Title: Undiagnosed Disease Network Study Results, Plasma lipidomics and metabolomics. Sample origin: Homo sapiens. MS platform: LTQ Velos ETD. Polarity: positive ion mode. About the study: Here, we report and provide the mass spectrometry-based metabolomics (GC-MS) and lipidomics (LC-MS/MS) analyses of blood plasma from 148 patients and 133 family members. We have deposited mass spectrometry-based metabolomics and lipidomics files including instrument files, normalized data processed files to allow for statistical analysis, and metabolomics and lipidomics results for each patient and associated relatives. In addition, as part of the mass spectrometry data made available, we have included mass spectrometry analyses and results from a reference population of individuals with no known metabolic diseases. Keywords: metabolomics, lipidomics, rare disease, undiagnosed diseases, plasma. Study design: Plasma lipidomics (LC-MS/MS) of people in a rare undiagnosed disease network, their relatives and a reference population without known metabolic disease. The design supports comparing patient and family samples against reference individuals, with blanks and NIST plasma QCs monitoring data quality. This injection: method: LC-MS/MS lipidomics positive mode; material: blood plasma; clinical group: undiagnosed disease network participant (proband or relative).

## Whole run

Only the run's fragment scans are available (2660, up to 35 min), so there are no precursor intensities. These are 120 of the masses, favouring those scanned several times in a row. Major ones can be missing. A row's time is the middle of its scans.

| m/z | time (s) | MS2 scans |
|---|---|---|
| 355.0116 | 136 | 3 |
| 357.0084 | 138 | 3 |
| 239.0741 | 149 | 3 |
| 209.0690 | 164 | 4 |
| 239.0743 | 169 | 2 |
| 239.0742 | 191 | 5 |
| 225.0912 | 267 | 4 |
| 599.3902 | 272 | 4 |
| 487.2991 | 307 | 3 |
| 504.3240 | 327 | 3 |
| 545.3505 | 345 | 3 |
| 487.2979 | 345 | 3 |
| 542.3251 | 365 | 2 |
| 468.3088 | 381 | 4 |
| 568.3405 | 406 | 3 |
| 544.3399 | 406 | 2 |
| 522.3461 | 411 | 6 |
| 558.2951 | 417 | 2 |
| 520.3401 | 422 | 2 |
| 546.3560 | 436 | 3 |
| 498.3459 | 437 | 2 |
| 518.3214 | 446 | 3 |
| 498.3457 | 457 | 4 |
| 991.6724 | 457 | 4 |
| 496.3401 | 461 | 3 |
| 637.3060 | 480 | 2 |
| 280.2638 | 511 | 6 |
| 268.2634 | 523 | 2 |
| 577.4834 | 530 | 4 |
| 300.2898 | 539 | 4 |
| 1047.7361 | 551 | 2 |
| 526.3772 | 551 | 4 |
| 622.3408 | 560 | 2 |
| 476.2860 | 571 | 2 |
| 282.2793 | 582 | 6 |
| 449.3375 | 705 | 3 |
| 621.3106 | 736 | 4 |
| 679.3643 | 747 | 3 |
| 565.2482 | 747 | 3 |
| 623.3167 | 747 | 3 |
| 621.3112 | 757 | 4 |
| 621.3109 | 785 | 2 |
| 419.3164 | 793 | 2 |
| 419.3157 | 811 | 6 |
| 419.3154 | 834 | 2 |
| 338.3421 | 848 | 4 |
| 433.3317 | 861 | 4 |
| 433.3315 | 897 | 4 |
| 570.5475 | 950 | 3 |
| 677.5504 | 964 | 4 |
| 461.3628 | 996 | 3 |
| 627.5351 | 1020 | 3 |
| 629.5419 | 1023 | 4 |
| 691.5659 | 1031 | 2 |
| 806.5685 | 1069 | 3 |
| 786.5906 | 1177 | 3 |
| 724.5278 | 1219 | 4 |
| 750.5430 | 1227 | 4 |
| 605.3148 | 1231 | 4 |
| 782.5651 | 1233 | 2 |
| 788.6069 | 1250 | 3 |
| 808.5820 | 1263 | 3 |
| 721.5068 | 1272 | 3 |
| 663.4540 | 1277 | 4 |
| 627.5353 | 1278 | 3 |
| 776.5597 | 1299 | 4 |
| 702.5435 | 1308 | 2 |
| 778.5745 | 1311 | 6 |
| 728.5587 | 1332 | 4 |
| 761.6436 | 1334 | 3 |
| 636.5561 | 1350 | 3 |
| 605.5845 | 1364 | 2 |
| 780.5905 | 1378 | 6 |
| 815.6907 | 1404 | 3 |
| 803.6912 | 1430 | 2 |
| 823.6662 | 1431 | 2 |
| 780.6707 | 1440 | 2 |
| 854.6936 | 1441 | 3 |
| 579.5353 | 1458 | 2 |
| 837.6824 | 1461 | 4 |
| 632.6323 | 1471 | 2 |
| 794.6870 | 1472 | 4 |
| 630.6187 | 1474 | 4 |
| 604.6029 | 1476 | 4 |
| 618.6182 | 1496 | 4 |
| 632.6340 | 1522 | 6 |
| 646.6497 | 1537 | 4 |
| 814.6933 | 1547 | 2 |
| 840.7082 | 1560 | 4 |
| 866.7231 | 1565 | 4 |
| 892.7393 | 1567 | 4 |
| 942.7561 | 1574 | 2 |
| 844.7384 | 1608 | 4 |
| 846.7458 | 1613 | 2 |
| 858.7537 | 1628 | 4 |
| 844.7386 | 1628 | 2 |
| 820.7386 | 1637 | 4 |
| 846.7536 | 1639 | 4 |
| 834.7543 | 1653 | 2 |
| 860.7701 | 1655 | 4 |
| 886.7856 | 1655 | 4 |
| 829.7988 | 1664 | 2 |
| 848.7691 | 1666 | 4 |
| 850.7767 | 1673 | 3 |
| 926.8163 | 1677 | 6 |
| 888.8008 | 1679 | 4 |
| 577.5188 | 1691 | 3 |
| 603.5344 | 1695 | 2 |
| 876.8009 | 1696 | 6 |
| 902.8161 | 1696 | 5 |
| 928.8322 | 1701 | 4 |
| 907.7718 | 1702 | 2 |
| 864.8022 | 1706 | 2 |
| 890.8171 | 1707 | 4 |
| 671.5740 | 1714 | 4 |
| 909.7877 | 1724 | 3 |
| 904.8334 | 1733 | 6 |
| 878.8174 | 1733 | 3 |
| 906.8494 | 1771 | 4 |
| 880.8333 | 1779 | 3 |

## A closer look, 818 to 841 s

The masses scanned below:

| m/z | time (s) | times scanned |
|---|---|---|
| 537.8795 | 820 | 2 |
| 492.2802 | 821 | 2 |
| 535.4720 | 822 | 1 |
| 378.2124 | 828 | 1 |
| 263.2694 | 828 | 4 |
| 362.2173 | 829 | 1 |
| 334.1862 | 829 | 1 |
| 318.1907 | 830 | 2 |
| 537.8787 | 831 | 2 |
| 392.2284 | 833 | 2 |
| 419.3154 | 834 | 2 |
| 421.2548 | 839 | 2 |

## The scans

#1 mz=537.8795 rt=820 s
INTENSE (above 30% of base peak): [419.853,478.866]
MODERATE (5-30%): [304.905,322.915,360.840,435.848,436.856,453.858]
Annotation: Reads as inorganic or metal-containing ion.

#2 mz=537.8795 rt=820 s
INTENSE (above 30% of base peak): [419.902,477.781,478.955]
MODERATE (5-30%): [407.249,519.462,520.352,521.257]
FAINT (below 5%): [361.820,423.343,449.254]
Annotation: Reads as inorganic or metal-containing ion. A better scan would help confirm this.

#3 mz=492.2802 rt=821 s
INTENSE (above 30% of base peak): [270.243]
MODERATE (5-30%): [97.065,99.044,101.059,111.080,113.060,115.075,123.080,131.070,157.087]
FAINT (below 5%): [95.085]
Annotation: Candidate ion formulas, none certain: C23H42NO10+, score 0.80. If right, neutral C23H38O10, [M+NH4]+. Assuming C23H42NO10+: assigned ions: 270.243 C16H32NO2+, 157.087 C8H13O3+, 131.070 C6H11O3+, 123.080 C8H11O+, 115.075 C6H11O2+, 113.060 C6H9O2+, 111.080 C7H11O+, 101.059 C5H9O2+, 99.044 C5H7O2+, 97.065 C6H9O+, 95.085 C7H11+. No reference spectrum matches.

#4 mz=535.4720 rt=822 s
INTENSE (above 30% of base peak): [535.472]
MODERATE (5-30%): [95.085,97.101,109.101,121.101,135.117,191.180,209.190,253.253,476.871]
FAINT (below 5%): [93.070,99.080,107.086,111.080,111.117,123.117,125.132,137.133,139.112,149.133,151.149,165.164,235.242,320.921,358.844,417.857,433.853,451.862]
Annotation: Ion formula probably C34H63O4+.
Peaks: 535.472 precursor; 253.253 C17H33O+; 235.242 C17H31+; 209.190 C14H25O+; 191.180 C14H23+; 165.164 C12H21+; 151.149 C11H19+; 149.133 C11H17+; 139.112 C9H15O+; 137.133 C10H17+; 135.117 C10H15+; 125.132 C9H17+; 123.117 C9H15+; 121.101 C9H13+; 111.117 C8H15+; 111.080 C7H11O+; 109.101 C8H13+; 107.086 C8H11+; 99.080 C6H11O+; 97.101 C7H13+; 95.085 C7H11+; 93.070 C7H9+

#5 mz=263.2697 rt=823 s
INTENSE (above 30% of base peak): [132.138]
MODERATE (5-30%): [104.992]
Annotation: Ion formula probably C14H35N2O2+.
Peaks: 132.138 C7H18NO+

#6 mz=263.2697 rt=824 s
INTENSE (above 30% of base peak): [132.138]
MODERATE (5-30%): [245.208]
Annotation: Ion formula probably C14H35N2O2+. A better scan would help confirm this.
Peaks: 132.138 C7H18NO+

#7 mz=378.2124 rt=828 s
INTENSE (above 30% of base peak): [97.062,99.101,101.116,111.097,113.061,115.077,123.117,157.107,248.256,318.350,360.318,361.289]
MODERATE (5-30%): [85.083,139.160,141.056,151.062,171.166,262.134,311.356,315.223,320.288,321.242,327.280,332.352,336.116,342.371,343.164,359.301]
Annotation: Small ions: 151.062 C6H7N4O+, 123.117 C9H15+. Formula: undetermined. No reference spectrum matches.

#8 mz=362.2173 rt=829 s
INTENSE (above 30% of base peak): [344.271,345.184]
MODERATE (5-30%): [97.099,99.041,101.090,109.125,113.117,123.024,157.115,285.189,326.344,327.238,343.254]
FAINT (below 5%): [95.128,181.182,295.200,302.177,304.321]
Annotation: Composition C17H32NO7+; not identified further. A better scan would help confirm this.

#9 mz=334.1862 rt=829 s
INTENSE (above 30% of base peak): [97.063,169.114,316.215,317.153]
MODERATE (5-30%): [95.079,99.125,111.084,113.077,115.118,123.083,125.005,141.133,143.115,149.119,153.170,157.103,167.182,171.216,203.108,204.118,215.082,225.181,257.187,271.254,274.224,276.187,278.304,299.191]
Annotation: Ion formula probably C15H28NO7+. A better scan would help confirm this.

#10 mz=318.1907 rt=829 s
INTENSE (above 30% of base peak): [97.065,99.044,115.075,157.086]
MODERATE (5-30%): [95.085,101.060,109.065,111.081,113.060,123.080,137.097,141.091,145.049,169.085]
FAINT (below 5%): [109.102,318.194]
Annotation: Ion C15H28NO6+, likely [M+NH4]+ of C15H24O6; structure open.
Peaks: 318.194 precursor; 169.085 C9H13O3+; 157.086 C8H13O3+; 145.049 C6H9O4+; 141.091 C8H13O2+; 137.097 C9H13O+; 123.080 C8H11O+; 115.075 C6H11O2+; 113.060 C6H9O2+; 111.081 C7H11O+; 109.102 C8H13+; 109.065 C7H9O+; 101.060 C5H9O2+; 99.044 C5H7O2+; 97.065 C6H9O+; 95.085 C7H11+
Possible structures for C15H24O6 [M+NH4]+ (probability): 0.11 CC=COC1C(C2COC(C)(C)O2)OC2OC(C)(C)OC21; 0.89 other

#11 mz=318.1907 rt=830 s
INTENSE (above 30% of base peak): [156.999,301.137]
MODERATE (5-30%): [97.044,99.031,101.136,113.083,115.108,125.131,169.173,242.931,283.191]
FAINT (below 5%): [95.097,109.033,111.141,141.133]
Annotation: Composition C15H28NO6+; not identified further. A better scan would help confirm this.

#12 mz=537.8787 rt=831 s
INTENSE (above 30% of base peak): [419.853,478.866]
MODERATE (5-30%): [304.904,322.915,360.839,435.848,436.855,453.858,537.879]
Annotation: Reads as inorganic or metal-containing ion.

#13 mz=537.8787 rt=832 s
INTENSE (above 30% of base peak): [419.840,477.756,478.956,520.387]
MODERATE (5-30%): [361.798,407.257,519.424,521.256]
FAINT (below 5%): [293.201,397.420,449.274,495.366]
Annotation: Reads as inorganic or metal-containing ion. A better scan would help confirm this.

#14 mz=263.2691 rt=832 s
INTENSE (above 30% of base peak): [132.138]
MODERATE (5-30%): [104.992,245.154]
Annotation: Ion formula probably C14H35N2O2+.
Peaks: 132.138 C7H18NO+

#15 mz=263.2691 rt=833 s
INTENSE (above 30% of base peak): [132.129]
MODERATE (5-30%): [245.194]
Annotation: Ion formula probably C14H35N2O2+. A better scan would help confirm this. Much of the strong signal is not assigned to this ion.

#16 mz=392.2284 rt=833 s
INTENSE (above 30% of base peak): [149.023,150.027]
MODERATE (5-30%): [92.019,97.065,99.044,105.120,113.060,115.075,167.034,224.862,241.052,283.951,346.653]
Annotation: Small ions: 113.060 C6H9O2+, 97.065 C6H9O+. Formula: undetermined. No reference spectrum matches.

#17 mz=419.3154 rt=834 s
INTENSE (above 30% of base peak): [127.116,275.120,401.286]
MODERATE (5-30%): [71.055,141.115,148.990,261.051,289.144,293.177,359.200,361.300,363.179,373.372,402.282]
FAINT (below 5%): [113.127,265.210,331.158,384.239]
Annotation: Composition C26H43O4+; not identified further. A better scan would help confirm this. Much of the strong signal is not assigned to this ion.

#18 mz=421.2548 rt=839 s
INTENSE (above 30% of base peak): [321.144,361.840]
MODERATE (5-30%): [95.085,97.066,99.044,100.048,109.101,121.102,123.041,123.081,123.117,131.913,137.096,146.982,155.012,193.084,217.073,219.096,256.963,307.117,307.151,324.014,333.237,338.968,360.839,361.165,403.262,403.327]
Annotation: Small ions: 137.096 C9H13O+, 123.117 C9H15+, 123.081 C8H11O+, 121.102 C9H13+, 109.101 C8H13+, 99.044 C5H7O2+, 95.085 C7H11+. Formula: undetermined. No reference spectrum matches.

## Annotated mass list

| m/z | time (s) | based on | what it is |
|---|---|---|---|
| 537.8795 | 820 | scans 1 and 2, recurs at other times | probably an inorganic or metal-containing ion (perhaps background, or a peak's tail) |
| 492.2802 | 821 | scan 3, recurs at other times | not assigned (perhaps background, or a peak's tail) |
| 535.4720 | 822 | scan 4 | tentatively C34H63O4+ |
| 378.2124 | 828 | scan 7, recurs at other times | not assigned (perhaps background, or a peak's tail) |
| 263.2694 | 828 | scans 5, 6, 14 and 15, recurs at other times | tentatively C14H35N2O2+ (perhaps background, or a peak's tail) |
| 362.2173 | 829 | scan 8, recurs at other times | probably C17H32NO7+ (perhaps background, or a peak's tail) |
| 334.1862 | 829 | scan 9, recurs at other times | tentatively C15H28NO7+ (perhaps background, or a peak's tail) |
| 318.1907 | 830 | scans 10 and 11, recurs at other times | probably C15H24O6 [M+NH4]+ (perhaps background, or a peak's tail) |
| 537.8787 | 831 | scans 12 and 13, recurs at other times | probably an inorganic or metal-containing ion (perhaps background, or a peak's tail) |
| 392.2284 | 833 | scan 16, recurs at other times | not assigned (perhaps background, or a peak's tail) |
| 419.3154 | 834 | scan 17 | probably C26H43O4+ (the spectrum may be mixed) |
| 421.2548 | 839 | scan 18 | not assigned |